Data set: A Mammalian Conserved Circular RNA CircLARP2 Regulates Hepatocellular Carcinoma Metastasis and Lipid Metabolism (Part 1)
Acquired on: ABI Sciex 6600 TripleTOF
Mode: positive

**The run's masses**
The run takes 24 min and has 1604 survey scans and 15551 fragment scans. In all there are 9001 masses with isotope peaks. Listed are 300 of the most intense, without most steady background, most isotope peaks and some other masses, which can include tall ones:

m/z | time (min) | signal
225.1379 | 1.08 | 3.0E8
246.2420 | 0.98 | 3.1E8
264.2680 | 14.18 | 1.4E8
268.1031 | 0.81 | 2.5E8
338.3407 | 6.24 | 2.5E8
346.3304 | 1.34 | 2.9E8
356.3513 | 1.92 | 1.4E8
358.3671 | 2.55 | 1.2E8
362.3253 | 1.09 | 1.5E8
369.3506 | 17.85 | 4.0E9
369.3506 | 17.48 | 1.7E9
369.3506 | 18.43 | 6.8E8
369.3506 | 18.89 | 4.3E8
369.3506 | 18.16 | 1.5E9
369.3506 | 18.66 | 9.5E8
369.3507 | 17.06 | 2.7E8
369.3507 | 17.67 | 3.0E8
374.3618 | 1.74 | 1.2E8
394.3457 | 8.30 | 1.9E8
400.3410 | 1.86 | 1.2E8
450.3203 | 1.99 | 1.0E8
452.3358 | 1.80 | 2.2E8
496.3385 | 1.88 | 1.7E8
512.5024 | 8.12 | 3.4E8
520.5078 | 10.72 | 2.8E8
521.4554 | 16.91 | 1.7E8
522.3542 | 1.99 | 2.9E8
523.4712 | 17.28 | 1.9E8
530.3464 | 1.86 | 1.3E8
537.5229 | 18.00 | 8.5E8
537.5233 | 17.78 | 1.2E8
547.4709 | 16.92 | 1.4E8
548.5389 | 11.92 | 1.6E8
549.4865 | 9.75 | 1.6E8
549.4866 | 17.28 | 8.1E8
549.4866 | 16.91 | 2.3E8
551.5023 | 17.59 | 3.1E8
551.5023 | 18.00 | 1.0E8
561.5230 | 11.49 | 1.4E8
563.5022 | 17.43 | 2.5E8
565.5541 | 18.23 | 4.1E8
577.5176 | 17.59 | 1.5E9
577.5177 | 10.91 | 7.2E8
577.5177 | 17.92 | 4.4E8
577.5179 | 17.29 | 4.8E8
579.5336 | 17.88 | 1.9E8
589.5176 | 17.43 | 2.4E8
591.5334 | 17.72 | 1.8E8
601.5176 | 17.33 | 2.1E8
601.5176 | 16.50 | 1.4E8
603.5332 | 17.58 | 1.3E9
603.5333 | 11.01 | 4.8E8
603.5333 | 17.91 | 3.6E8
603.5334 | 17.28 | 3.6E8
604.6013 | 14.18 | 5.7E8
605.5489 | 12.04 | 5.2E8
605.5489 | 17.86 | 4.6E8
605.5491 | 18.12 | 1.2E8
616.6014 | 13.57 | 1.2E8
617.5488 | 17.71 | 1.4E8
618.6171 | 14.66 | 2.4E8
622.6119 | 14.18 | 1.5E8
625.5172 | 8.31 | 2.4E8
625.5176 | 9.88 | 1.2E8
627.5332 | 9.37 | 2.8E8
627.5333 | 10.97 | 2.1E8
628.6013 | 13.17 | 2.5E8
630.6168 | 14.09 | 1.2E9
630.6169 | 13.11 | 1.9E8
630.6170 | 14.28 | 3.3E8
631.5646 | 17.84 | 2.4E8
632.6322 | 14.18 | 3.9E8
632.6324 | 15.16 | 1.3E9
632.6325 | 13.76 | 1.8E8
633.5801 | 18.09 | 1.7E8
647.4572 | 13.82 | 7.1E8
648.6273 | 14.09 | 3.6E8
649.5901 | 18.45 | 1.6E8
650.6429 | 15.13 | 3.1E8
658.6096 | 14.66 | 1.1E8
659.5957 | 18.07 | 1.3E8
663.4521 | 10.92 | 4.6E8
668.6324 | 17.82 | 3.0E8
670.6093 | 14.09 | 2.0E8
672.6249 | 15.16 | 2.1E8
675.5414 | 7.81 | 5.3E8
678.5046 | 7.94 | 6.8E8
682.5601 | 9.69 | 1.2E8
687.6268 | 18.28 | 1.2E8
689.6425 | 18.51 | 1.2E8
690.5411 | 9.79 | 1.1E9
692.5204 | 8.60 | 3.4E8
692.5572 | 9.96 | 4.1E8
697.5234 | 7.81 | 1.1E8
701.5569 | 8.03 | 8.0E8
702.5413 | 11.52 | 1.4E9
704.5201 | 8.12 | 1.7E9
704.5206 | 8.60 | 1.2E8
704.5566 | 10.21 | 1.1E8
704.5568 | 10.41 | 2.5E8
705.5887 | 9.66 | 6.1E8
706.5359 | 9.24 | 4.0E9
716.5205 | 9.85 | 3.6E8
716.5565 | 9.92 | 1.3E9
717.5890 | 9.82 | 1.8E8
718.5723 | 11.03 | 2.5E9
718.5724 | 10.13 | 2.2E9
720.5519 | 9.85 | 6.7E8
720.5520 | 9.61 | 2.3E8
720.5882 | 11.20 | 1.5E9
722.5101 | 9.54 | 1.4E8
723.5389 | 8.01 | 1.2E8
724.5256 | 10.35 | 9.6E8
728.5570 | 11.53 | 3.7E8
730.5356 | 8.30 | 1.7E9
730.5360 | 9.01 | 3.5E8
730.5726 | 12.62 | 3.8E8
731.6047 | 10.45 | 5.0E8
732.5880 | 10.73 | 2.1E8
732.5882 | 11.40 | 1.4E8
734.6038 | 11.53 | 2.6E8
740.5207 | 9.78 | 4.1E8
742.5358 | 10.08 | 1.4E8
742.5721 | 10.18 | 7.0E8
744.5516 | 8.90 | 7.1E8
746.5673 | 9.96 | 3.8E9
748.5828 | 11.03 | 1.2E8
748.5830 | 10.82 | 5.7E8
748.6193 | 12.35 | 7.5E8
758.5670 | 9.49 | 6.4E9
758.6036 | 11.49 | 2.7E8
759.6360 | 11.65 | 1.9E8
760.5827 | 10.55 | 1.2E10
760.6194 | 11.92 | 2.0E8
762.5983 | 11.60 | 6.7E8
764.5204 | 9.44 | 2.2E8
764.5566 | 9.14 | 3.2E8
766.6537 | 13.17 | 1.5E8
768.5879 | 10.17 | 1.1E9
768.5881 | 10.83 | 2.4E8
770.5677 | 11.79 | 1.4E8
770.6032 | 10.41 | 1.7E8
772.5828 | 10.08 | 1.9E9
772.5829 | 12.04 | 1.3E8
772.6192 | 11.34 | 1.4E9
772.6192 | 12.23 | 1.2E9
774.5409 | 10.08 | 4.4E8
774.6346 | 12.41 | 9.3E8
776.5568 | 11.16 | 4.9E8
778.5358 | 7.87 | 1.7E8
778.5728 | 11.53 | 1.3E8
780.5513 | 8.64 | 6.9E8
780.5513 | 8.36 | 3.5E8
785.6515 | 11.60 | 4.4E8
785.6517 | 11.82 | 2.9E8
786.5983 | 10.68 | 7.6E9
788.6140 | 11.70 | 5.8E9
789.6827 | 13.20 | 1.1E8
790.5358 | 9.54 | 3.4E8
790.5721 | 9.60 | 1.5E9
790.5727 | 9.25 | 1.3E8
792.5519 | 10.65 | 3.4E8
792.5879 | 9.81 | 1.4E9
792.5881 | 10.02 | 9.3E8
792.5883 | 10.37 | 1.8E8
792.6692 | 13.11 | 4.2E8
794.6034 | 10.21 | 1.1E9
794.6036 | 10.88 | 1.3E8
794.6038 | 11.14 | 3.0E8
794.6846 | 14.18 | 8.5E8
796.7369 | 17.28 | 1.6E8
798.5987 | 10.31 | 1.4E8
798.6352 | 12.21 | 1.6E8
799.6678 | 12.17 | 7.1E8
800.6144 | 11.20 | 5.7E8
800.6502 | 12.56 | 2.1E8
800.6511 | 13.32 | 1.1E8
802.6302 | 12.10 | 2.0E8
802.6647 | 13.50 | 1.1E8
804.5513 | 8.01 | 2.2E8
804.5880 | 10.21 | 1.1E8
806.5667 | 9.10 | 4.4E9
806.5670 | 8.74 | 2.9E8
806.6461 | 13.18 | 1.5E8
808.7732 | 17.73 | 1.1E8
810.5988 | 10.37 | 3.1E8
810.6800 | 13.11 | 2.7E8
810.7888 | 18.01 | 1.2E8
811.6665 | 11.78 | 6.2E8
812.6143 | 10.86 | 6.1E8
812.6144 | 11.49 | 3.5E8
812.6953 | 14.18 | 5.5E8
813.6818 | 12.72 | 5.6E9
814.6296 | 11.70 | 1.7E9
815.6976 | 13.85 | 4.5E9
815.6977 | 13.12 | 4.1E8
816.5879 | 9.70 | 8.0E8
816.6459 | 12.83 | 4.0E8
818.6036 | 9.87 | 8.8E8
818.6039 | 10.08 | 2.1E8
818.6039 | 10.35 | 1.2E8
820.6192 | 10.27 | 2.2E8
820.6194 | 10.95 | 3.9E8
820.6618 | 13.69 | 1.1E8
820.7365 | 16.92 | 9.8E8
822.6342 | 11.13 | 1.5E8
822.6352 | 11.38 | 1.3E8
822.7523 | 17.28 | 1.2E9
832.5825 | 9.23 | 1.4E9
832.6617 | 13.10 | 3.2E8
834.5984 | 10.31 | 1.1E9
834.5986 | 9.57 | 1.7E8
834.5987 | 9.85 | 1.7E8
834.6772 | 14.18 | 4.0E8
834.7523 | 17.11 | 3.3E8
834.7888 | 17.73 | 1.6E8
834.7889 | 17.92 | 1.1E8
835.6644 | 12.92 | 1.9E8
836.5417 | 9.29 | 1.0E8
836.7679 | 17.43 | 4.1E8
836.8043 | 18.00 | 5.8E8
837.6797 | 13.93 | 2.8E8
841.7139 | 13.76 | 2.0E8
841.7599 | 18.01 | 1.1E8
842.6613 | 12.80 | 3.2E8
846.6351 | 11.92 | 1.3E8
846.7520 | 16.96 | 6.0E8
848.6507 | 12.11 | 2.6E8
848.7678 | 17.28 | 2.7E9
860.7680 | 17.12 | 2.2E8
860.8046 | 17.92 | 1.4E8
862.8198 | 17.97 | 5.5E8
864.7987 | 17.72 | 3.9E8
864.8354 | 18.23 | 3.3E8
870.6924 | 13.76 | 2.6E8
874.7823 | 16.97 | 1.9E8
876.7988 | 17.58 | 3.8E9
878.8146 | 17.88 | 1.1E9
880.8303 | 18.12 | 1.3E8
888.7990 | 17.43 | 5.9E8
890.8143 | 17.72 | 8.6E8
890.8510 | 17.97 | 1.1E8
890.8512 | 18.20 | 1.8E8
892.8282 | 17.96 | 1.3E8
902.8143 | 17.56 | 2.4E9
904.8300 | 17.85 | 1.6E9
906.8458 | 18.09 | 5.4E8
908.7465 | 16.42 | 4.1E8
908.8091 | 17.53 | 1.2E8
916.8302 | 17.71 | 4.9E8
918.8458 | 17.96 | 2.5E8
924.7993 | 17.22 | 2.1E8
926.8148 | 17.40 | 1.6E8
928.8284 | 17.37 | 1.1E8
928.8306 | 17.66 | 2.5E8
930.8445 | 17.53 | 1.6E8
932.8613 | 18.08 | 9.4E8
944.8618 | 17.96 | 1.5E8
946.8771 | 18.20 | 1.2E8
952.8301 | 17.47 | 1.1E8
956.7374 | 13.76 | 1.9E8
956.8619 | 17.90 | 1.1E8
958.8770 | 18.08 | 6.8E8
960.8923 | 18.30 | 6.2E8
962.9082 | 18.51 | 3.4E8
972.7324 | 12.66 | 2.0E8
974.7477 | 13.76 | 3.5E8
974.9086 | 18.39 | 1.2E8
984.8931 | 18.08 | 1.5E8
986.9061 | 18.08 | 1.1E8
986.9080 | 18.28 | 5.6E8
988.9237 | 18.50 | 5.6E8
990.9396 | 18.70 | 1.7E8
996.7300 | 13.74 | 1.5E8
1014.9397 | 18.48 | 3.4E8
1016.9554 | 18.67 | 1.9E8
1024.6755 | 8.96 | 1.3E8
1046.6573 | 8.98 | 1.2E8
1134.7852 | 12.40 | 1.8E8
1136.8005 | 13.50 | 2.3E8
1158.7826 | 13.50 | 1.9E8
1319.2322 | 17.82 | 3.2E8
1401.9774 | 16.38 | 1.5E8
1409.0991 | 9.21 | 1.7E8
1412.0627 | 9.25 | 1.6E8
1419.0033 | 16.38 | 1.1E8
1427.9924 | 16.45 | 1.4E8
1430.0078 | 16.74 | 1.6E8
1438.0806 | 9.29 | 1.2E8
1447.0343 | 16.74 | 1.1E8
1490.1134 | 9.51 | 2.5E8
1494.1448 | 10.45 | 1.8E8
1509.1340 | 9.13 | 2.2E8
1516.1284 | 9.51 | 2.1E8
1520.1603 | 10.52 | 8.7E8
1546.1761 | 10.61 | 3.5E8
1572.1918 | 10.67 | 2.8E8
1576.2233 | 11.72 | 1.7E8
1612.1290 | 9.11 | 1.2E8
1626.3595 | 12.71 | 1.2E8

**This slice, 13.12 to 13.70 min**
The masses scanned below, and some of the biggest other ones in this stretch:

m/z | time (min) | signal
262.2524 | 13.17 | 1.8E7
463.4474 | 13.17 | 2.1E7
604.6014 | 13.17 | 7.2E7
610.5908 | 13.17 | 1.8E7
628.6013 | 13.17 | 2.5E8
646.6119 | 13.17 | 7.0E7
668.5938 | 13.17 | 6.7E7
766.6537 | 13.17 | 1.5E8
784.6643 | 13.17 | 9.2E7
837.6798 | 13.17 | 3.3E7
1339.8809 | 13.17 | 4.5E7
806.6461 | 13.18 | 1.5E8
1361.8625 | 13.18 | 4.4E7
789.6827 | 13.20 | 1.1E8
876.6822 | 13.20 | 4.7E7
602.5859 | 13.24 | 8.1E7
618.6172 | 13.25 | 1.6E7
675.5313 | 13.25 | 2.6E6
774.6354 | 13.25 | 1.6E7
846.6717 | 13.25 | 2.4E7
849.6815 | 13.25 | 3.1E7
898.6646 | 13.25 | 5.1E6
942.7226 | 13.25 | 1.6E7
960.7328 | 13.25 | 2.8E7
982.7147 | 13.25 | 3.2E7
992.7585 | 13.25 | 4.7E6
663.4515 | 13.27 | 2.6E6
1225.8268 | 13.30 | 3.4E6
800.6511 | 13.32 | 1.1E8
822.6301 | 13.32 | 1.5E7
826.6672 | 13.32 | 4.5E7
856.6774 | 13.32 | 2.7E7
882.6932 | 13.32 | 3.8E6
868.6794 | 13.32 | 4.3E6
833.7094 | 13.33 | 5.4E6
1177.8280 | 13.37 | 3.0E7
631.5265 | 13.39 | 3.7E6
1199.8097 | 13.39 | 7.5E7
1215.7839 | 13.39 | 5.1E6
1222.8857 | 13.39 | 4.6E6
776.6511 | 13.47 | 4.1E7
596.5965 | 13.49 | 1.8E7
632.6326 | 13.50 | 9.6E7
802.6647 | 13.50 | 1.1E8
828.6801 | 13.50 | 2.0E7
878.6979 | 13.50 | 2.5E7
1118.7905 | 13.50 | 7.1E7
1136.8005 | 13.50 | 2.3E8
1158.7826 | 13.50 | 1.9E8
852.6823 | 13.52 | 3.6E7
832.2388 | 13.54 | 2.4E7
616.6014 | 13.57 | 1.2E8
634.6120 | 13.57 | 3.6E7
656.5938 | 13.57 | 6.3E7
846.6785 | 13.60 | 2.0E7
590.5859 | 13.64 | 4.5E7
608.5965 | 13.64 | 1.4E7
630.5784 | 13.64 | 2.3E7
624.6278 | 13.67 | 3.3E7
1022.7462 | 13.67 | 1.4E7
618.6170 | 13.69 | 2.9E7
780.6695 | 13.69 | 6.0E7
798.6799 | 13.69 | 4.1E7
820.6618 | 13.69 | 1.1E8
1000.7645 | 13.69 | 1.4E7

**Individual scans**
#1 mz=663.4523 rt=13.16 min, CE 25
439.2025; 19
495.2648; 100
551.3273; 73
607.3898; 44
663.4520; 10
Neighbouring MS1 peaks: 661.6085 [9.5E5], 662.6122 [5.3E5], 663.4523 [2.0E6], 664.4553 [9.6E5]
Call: [M+H]+ of Tris(2,4-di-tert-butylphenyl)phosphate (C42H63O4P); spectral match. CC(C)(C)c1ccc(OP(=O)(Oc2ccc(C(C)(C)C)cc2C(C)(C)C)Oc2ccc(C(C)(C)C)cc2C(C)(C)C)c(C(C)(C)C)c1 Regioisomers cannot be ruled out by MS2.
Assigned peaks: 663.4520: C42H64O4P+ (precursor); 607.3898: C38H56O4P+ (loss of C4H8); 551.3273: C34H48O4P+; 495.2648: C30H40O4P+; 439.2025: C26H32O4P+

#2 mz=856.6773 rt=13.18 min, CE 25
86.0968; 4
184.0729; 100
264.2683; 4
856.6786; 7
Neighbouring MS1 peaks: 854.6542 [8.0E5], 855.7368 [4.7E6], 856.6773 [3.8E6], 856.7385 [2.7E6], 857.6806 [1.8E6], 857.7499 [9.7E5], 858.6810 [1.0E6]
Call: The ion is C49H95NO8P+. Confidence 0.99.
Assigned peaks: 856.6786: C49H95NO8P+ (precursor); 264.2683: C18H34N+; 184.0729: C5H15NO4P+

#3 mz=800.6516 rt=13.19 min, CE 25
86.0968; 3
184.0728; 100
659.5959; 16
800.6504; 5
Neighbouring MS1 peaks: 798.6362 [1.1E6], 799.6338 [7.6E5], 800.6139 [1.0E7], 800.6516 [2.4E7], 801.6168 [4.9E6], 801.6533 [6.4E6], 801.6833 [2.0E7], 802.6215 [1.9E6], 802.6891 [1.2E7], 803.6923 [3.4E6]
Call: Probably PC O-38:2, C46H90NO7P, as [M+H]+. Confidence 0.86.
Assigned peaks: 800.6504: C46H91NO7P+ (precursor); 659.5959: C43H79O4+; 184.0728: C5H15NO4P+

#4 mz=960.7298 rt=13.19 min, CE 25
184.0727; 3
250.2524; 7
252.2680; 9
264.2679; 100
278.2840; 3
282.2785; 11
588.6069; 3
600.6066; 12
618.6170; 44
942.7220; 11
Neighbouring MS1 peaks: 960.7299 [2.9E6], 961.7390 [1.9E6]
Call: Ion C53H102NO13+, likely [M+H]+ of C53H101NO13; structure open. Confidence 1.00. Class: Sphingolipids.
Assigned peaks: 942.7220: C53H100NO12+ (loss of H2O); 618.6170: C41H80NO2+; 600.6066: C41H78NO+; 282.2785: C18H36NO+; 264.2679: C18H34N+; 252.2680: C17H34N+; 250.2524: C17H32N+

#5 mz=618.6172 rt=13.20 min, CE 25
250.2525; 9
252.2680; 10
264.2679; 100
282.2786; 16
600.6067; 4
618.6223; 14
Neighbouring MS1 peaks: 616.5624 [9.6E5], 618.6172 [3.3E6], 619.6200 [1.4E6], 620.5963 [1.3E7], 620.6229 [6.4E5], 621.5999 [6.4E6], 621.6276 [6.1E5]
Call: Comes out with scan 4, which has this ion among its fragments, so it may be a piece broken off in the ion source. Without that clue: The ion is C41H80NO2+. Confidence 1.00. Class: Sphingolipids.
Assigned peaks: 618.6223: C41H80NO2+ (precursor); 600.6067: C41H78NO+ (loss of H2O); 282.2786: C18H36NO+; 264.2679: C18H34N+; 252.2680: C17H34N+; 250.2525: C17H32N+

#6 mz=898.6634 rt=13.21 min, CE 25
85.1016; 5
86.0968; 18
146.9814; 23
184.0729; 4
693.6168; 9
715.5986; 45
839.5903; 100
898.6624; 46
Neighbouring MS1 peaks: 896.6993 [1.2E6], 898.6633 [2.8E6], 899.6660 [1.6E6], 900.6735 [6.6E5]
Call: Ion formula probably C52H94NNaO7P+.

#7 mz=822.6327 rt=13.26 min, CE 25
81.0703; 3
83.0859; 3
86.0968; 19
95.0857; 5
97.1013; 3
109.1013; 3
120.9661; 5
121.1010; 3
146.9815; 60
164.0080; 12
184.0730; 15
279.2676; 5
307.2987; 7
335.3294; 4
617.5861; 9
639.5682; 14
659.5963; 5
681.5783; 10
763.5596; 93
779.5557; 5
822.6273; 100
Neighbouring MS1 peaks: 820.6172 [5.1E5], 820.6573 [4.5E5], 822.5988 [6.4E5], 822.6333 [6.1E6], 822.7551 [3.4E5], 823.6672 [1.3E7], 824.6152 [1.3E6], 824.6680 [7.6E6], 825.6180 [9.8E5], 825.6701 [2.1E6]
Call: Fragments with one fitting formula: 95.0857 C7H11+, 86.0968 C5H12N+. No formula scored well. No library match.

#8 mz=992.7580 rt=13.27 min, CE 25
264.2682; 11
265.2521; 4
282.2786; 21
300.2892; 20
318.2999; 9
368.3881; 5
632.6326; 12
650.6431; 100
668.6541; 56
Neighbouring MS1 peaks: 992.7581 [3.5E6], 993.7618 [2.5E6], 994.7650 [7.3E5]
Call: Ion C54H106NO14+, likely [M+H]+ of C54H105NO14; structure open. Confidence 0.85.
Assigned peaks: 668.6541: C42H86NO4+; 650.6431: C42H84NO3+; 632.6326: C42H82NO2+; 368.3881: C24H50NO+; 318.2999: C18H40NO3+; 300.2892: C18H38NO2+; 282.2786: C18H36NO+; 264.2682: C18H34N+

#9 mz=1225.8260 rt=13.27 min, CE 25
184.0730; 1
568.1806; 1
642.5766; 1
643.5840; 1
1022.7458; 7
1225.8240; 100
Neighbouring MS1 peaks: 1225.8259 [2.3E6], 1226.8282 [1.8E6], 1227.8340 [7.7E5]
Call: Tentatively CCCCCCCCC=CCCCCCCCCCCCCCCCC(=O)NC(COC1OC(CO)C(OC2OC(CO)C(O)C(OC3OC(CO)C(O)C(O)C3NC(C)=O)C2O)C(O)C1O)C(O)C=CCCCCCCCCCCCCC or a related isomer (C64H118N2O18, [M+Na]+). Confidence 0.51.

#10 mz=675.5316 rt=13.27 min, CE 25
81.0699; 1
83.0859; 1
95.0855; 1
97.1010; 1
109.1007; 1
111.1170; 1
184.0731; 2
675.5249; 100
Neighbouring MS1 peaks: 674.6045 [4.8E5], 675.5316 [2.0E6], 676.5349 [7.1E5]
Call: Candidate ion formulas, none certain: C38H76O7P+, score 0.63. If right, neutral C38H75O7P, [M+H]+. If C38H76O7P+: assigned product ions: 111.1170 C8H15+, 109.1007 C8H13+, 97.1010 C7H13+, 95.0855 C7H11+, 83.0859 C6H11+, 81.0699 C6H9+. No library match.

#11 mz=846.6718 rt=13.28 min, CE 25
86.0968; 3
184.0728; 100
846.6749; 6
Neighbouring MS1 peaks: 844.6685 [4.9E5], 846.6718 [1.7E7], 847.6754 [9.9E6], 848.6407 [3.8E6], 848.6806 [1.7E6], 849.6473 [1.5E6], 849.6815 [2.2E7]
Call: Ion formula probably C49H94NNaO6P+. This ion alone may not settle the call. Confidence 0.83.

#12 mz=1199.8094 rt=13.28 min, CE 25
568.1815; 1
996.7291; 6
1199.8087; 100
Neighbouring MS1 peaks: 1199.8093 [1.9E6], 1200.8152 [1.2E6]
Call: Tentatively CCCCCCCCCCCCCC=CC(O)C(COC1OC(CO)C(OC2OC(CO)C(O)C(OC3OC(CO)C(O)C(O)C3NC(C)=O)C2O)C(O)C1O)NC(=O)CCCCCCCCCCCCCCCCCCCCCCC or a related isomer (C62H116N2O18, [M+Na]+). Confidence 0.51.
Assigned peaks: 1199.8087: C62H116N2NaO18+ (precursor); 996.7291: C60H100O11+•

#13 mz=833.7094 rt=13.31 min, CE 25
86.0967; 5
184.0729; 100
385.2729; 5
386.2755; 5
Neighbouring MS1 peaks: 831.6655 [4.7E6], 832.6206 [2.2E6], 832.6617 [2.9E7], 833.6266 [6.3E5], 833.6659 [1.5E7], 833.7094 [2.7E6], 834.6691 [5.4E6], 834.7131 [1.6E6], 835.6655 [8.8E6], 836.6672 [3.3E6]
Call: Probably SM 42:0;O3, C47H97N2O7P, as [M+H]+. Confidence 0.86. The spectrum may be mixed.
Assigned peaks: 184.0729: C5H15NO4P+; 86.0967: C5H12N+

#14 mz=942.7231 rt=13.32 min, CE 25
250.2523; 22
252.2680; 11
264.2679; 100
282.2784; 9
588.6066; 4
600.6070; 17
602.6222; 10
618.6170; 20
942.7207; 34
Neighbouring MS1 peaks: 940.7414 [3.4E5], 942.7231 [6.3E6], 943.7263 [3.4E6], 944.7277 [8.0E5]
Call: Comes out with scan 4, and the two masses fit one molecule, C53H101NO13, as [M+H]+ there and [M+H-H2O]+ here. Probably Hex2Cer 41:1;O2, C53H101NO13, as [M+H-H2O]+. Confidence 0.72.
Assigned peaks: 942.7207: C53H100NO12+ (precursor); 618.6170: C41H80NO2+; 602.6222: C41H80NO+; 600.6070: C41H78NO+; 282.2784: C18H36NO+; 264.2679: C18H34N+; 252.2680: C17H34N+; 250.2523: C17H32N+

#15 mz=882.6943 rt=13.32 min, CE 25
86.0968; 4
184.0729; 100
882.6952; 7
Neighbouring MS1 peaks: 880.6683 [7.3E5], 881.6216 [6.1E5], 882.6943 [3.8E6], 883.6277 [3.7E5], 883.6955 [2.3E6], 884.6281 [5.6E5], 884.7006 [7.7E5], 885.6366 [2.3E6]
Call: Ion formula probably C51H97NO8P+. Confidence 0.84. Class: Glycerophospholipids.
Assigned peaks: 882.6952: C51H97NO8P+ (precursor); 184.0729: C5H15NO4P+; 86.0968: C5H12N+

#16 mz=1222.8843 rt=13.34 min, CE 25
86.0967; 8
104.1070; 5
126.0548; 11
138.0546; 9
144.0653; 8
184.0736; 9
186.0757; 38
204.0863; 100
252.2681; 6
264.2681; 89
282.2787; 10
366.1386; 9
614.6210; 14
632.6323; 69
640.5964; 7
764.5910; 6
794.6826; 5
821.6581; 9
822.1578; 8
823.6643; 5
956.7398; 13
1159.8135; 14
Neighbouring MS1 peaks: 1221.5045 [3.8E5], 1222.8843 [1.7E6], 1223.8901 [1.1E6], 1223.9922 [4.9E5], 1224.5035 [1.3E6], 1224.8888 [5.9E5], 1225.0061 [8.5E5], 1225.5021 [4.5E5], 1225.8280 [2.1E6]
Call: Tentatively CCCCCCCCCCCCCC=CC(O)C(COC1OC(CO)C(OC2OC(CO)C(O)C(OC3OC(CO)C(O)C(O)C3NC(C)=O)C2O)C(O)C1O)NC(=O)CCCCCCCCCCCCCCCCCCCCCCCCC or a related isomer (C64H120N2O18, [M+NH4]+). Confidence 0.51.
Assigned peaks: 956.7398: C54H102NO12+; 794.6826: C43H92N3O9+; 366.1386: C14H24NO10+; 282.2787: C18H36NO+; 264.2681: C18H34N+; 252.2681: C17H34N+; 204.0863: C8H14NO5+; 186.0757: C8H12NO4+; 144.0653: C6H10NO3+; 138.0546: C7H8NO2+; 126.0548: C6H8NO2+; 104.1070: C5H14NO+; 86.0967: C5H12N+

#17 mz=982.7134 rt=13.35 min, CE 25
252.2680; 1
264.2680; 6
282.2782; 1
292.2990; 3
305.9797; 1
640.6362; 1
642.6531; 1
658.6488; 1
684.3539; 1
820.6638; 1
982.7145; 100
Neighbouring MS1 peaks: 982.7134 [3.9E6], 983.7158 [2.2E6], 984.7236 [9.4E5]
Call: Elutes with scan 4, and the two masses fit one molecule, C53H101NO13, as [M+H]+ there and [M+Na]+ here. Lipid Hex2Cer 41:1;O2 (C53H101NO13, [M+Na]+); chains and positions are not fixed. This ion alone may not settle the call. Confidence 0.93.
Assigned peaks: 982.7145: C53H101NNaO13+ (precursor); 820.6638: C47H91NNaO8+; 642.6531: C42H85NNaO+; 640.6362: C42H83NNaO+; 264.2680: C18H34N+; 252.2680: C17H34N+

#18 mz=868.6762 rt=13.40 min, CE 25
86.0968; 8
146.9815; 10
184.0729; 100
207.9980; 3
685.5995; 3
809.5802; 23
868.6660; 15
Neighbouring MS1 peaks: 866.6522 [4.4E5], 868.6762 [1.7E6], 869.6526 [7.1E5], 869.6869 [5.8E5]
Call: Ion C50H95NO8P+, likely [M+H]+ of C50H94NO8P; structure open. Confidence 0.90. Class: Glycerophospholipids.
Assigned peaks: 184.0729: C5H15NO4P+; 86.0968: C5H12N+

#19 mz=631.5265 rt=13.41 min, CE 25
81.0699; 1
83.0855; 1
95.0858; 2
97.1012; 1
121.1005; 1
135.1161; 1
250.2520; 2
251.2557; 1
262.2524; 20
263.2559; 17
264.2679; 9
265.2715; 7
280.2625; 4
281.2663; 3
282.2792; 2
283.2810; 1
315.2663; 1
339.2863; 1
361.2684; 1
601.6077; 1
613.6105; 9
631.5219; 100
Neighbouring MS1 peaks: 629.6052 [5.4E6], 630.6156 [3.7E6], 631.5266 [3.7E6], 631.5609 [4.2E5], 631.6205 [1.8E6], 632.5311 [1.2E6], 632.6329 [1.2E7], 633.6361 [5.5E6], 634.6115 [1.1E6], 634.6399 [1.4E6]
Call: Fragments with one fitting formula: 95.0858 C7H11+, 83.0855 C6H11+, 81.0699 C6H9+. No formula scored well. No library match.

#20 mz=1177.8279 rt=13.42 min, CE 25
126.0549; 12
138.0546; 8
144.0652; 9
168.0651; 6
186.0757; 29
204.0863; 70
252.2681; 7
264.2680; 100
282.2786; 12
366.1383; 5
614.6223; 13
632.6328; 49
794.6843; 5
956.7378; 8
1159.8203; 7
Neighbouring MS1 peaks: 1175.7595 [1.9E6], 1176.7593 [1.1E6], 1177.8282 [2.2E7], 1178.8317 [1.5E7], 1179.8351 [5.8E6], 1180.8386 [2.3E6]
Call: Appears at about the same time as scan 12, and the two masses fit one molecule, C62H116N2O18, as [M+Na]+ there and [M+H]+ here. Tentatively CCCCCCCCCCCCCC=CC(O)C(COC1OC(CO)C(OC2OC(CO)C(O)C(OC3OC(CO)C(O)C(O)C3NC(C)=O)C2O)C(O)C1O)NC(=O)CCCCCCCCCCCCCCCCCCCCCCC or a related isomer (C62H116N2O18, [M+H]+). Confidence 0.53. Class: Sphingolipids.
Structure candidates for C62H116N2O18 [M+H]+, most likely first: CCCCCCCCCCCCCC=CC(O)C(COC1OC(CO)C(OC2OC(CO)C(O)C(OC3OC(CO)C(O)C(O)C3NC(C)=O)C2O)C(O)C1O)NC(=O)CCCCCCCCCCCCCCCCCCCCCCC 0.21; GA2 d18:1/24:0, CCCCCCCCCCCCCC=CC(O)C(COC1OC(CO)C(OC2OC(CO)C(OC3OC(CO)C(O)C(O)C3NC(C)=O)C(O)C2O)C(O)C1O)NC(=O)CCCCCCCCCCCCCCCCCCCCCCC 0.11; other 0.68
Assigned peaks: 1159.8203: C62H115N2O17+ (loss of H2O); 282.2786: C18H36NO+; 264.2680: C18H34N+; 252.2681: C17H34N+; 204.0863: C8H14NO5+; 186.0757: C8H12NO4+; 168.0651: C8H10NO3+; 144.0652: C6H10NO3+; 138.0546: C7H8NO2+; 126.0549: C6H8NO2+

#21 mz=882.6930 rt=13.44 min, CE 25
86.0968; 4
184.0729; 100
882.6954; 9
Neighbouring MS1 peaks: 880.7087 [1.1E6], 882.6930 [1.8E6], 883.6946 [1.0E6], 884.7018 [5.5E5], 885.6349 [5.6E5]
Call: Ion formula probably C51H97NO8P+. Confidence 0.72.
Assigned peaks: 882.6954: C51H97NO8P+ (precursor); 184.0729: C5H15NO4P+

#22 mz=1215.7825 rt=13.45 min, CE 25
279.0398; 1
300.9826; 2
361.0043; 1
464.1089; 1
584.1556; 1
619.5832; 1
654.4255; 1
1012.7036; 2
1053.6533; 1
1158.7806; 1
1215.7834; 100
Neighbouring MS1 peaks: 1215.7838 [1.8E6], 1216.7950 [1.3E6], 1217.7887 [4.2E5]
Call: Comes out with scan 12, and together they fit one molecule, C62H116N2O18, as [M+Na]+ there and [M+K]+ here. Tentatively CCCCCCCCCCCCCC=CC(O)C(COC1OC(CO)C(OC2OC(CO)C(O)C(OC3OC(CO)C(O)C(O)C3NC(C)=O)C2O)C(O)C1O)NC(=O)CCCCCCCCCCCCCCCCCCCCCCC or a related isomer (C62H116N2O18, [M+K]+). This ion alone may not settle the call. Confidence 0.52.
Assigned peaks: 1215.7834: C62H116KN2O18+ (precursor); 1158.7806: C61H115KO17+•; 464.1089: C20H25KO10+•

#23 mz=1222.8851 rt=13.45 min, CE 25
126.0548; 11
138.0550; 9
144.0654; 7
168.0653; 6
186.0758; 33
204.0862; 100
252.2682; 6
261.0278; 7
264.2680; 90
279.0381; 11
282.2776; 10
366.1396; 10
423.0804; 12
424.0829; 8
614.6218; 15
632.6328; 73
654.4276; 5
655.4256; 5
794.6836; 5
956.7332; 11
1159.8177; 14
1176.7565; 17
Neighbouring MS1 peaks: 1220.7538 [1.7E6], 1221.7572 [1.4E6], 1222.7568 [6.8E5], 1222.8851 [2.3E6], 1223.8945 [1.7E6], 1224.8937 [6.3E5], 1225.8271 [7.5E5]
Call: Tentatively CCCCCCCCCCCCCC=CC(O)C(COC1OC(CO)C(OC2OC(CO)C(O)C(OC3OC(CO)C(O)C(O)C3NC(C)=O)C2O)C(O)C1O)NC(=O)CCCCCCCCCCCCCCCCCCCCCCCCC or a related isomer (C64H120N2O18, [M+NH4]+). Confidence 0.50.
Assigned peaks: 1159.8177: C62H115N2O17+; 794.6836: C43H92N3O9+; 366.1396: C14H24NO10+; 279.0381: C12H9NO7+•; 264.2680: C18H34N+; 252.2682: C17H34N+; 204.0862: C8H14NO5+; 186.0758: C8H12NO4+; 168.0653: C8H10NO3+; 144.0654: C6H10NO3+; 138.0550: C7H8NO2+; 126.0548: C6H8NO2+

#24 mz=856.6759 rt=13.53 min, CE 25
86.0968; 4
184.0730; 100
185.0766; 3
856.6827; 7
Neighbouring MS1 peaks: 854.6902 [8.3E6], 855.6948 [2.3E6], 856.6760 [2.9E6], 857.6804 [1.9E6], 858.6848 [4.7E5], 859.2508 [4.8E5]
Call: The ion is C49H95NO8P+. Confidence 0.99.
Assigned peaks: 856.6827: C49H95NO8P+ (precursor); 184.0730: C5H15NO4P+

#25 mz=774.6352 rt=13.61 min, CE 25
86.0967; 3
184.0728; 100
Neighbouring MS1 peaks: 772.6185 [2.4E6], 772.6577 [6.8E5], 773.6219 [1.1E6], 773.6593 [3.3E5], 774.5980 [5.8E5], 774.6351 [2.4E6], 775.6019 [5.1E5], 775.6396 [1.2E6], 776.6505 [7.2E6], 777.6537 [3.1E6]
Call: [M+H]+ of PC O-36:1, C44H88NO7P (rule-based lipid annotation).
Assigned peaks: 184.0728: C5H15NO4P+

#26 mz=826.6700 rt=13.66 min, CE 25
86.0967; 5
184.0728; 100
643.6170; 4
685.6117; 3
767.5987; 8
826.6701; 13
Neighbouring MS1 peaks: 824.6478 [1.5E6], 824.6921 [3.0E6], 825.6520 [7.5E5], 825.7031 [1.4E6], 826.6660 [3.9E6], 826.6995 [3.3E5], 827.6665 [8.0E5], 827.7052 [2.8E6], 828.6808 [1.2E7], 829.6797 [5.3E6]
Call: Ion formula probably C48H93NO7P+. A better scan would help confirm this. Confidence 0.69.
Assigned peaks: 826.6701: C48H93NO7P+ (precursor); 184.0728: C5H15NO4P+; 86.0967: C5H12N+

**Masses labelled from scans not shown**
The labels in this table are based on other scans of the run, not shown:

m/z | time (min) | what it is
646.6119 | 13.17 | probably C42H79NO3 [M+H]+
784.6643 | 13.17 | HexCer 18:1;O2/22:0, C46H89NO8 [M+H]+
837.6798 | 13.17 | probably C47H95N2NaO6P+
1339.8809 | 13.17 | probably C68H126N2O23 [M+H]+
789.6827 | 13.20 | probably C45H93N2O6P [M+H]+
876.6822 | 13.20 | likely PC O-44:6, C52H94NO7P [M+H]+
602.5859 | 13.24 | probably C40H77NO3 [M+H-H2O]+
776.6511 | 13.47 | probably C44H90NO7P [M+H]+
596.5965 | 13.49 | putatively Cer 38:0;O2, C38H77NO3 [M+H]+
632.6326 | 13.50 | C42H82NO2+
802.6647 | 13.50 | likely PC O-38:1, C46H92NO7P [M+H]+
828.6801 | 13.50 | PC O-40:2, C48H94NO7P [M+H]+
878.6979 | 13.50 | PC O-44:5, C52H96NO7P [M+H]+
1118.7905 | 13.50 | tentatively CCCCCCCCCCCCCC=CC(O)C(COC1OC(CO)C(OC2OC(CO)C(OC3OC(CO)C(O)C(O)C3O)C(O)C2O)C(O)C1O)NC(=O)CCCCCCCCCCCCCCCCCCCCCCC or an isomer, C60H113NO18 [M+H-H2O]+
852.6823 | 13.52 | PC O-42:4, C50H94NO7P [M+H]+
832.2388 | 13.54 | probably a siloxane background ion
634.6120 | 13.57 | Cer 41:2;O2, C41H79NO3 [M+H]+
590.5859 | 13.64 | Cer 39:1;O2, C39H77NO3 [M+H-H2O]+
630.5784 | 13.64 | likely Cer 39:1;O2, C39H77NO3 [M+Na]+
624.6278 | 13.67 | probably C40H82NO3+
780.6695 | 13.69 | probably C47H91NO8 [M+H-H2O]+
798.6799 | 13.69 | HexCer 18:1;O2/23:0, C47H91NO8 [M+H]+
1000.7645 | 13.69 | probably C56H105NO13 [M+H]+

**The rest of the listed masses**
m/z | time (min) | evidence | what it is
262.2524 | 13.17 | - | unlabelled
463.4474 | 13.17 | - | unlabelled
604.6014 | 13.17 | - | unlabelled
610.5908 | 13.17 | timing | probably [M+H-2H2O]+ of the molecule that gives 646.6119 (C42H79NO3)
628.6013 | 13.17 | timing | probably [M+H-H2O]+ of the molecule that gives 646.6119 (C42H79NO3)
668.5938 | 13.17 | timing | probably [M+Na]+ of the molecule that gives 646.6119 (C42H79NO3)
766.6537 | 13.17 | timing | probably [M+H-H2O]+ of the molecule that gives 784.6643 (HexCer 18:1;O2/22:0)
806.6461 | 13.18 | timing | probably [M+Na]+ of the molecule that gives 784.6643 (HexCer 18:1;O2/22:0)
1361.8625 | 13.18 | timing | probably [M+Na]+ of the molecule that gives 1339.8809 (C68H126N2O23)
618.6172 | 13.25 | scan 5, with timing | C41H80NO2+, probably an in-source fragment of the molecule that gives 942.7226 (likely Hex2Cer 41:1;O2)
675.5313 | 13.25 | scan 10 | unlabelled
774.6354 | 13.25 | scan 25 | PC O-36:1, C44H88NO7P [M+H]+
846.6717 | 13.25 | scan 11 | tentatively C49H94NNaO6P+
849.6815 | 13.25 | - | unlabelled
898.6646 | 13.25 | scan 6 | tentatively C52H94NNaO7P+
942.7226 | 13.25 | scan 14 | likely Hex2Cer 41:1;O2, C53H101NO13 [M+H-H2O]+
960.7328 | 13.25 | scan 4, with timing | probably [M+H]+ of the molecule that gives 982.7147 (likely Hex2Cer 41:1;O2)
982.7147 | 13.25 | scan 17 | likely Hex2Cer 41:1;O2, C53H101NO13 [M+Na]+
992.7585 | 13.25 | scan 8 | probably C54H105NO14 [M+H]+
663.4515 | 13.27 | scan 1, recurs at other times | putatively Tris(2,4-di-tert-butylphenyl)phosphate, C42H63O4P [M+H]+, usually a lab contaminant (perhaps background, or a peak's tail)
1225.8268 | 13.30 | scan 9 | tentatively CCCCCCCCC=CCCCCCCCCCCCCCCCC(=O)NC(COC1OC(CO)C(OC2OC(CO)C(O)C(OC3OC(CO)C(O)C(O)C3NC(C)=O)C2O)C(O)C1O)C(O)C=CCCCCCCCCCCCCC or an isomer, C64H118N2O18 [M+Na]+
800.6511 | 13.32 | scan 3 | likely PC O-38:2, C46H90NO7P [M+H]+
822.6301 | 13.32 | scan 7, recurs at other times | unlabelled (perhaps background, or a peak's tail)
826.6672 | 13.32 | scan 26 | tentatively C48H93NO7P+
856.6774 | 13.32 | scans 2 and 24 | C49H95NO8P+
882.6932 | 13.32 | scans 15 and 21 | tentatively C51H97NO8P+
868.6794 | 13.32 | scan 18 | probably C50H94NO8P [M+H]+
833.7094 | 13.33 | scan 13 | likely SM 42:0;O3, C47H97N2O7P [M+H]+ (the spectrum may be mixed)
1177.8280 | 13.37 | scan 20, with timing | probably [M+H]+ of the molecule that gives 1199.8097 (C62H116N2O18)
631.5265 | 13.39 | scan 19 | unlabelled
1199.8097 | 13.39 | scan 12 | tentatively CCCCCCCCCCCCCC=CC(O)C(COC1OC(CO)C(OC2OC(CO)C(O)C(OC3OC(CO)C(O)C(O)C3NC(C)=O)C2O)C(O)C1O)NC(=O)CCCCCCCCCCCCCCCCCCCCCCC or an isomer, C62H116N2O18 [M+Na]+
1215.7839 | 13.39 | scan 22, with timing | probably [M+K]+ of the molecule that gives 1199.8097 (C62H116N2O18)
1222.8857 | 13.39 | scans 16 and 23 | tentatively CCCCCCCCCCCCCC=CC(O)C(COC1OC(CO)C(OC2OC(CO)C(O)C(OC3OC(CO)C(O)C(O)C3NC(C)=O)C2O)C(O)C1O)NC(=O)CCCCCCCCCCCCCCCCCCCCCCCCC or an isomer, C64H120N2O18 [M+NH4]+
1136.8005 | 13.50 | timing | probably [M+H]+ of the molecule that gives 1118.7905 (C60H113NO18)
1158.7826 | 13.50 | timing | probably [M+Na]+ of the molecule that gives 1118.7905 (C60H113NO18)
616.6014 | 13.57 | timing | probably [M+H-H2O]+ of the molecule that gives 634.6120 (Cer 41:2;O2)
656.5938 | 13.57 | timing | probably [M+Na]+ of the molecule that gives 634.6120 (Cer 41:2;O2)
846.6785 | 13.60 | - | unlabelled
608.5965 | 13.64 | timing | probably [M+H]+ of the molecule that gives 630.5784 (likely Cer 39:1;O2)
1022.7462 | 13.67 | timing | probably [M+Na]+ of the molecule that gives 1000.7645 (C56H105NO13)
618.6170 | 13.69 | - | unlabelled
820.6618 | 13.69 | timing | probably [M+Na]+ of the molecule that gives 798.6799 (HexCer 18:1;O2/23:0)

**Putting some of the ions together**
- At 13.17 min, 3 masses probably come from one molecule, HexCer 18:1;O2/22:0 (C46H89NO8): 784.6643 [M+H]+, 806.6461 [M+Na]+ and 766.6537 [M+H-H2O]+.
- At 13.17 min, 4 masses probably come from one molecule, C42H79NO3: 646.6119 [M+H]+, 668.5938 [M+Na]+, 628.6013 [M+H-H2O]+ and 610.5908 [M+H-2H2O]+.
- At 13.17 min, 2 masses probably come from one molecule, C68H126N2O23: 1339.8809 [M+H]+ and 1361.8625 [M+Na]+.
- At 13.25 min, 2 masses probably come from one molecule, likely Hex2Cer 41:1;O2 (C53H101NO13): 982.7147 [M+Na]+ and 960.7328 [M+H]+.
- At 13.25 min, 2 masses probably come from one molecule, likely Hex2Cer 41:1;O2 (C53H101NO13): 942.7226 [M+H-H2O]+ and 618.6172 fragment.
- At 13.39 min, 3 masses probably come from one molecule, tentatively CCCCCCCCCCCCCC=CC(O)C(COC1OC(CO)C(OC2OC(CO)C(O)C(OC3OC(CO)C(O)C(O)C3NC(C)=O)C2O)C(O)C1O)NC(=O)CCCCCCCCCCCCCCCCCCCCCCC or an isomer (C62H116N2O18): 1199.8097 [M+Na]+, 1177.8280 [M+H]+ and 1215.7839 [M+K]+.
- At 13.50 min, 3 masses probably come from one molecule, tentatively CCCCCCCCCCCCCC=CC(O)C(COC1OC(CO)C(OC2OC(CO)C(OC3OC(CO)C(O)C(O)C3O)C(O)C2O)C(O)C1O)NC(=O)CCCCCCCCCCCCCCCCCCCCCCC or an isomer (C60H113NO18): 1118.7905 [M+H-H2O]+, 1136.8005 [M+H]+ and 1158.7826 [M+Na]+.
- At 13.57 min, 3 masses probably come from one molecule, Cer 41:2;O2 (C41H79NO3): 634.6120 [M+H]+, 656.5938 [M+Na]+ and 616.6014 [M+H-H2O]+.
- At 13.64 min, 2 masses probably come from one molecule, likely Cer 39:1;O2 (C39H77NO3): 630.5784 [M+Na]+ and 608.5965 [M+H]+.
- At 13.69 min, 2 masses probably come from one molecule, HexCer 18:1;O2/23:0 (C47H91NO8): 798.6799 [M+H]+ and 820.6618 [M+Na]+.
- At 13.69 min, 2 masses probably come from one molecule, C56H105NO13: 1000.7645 [M+H]+ and 1022.7462 [M+Na]+.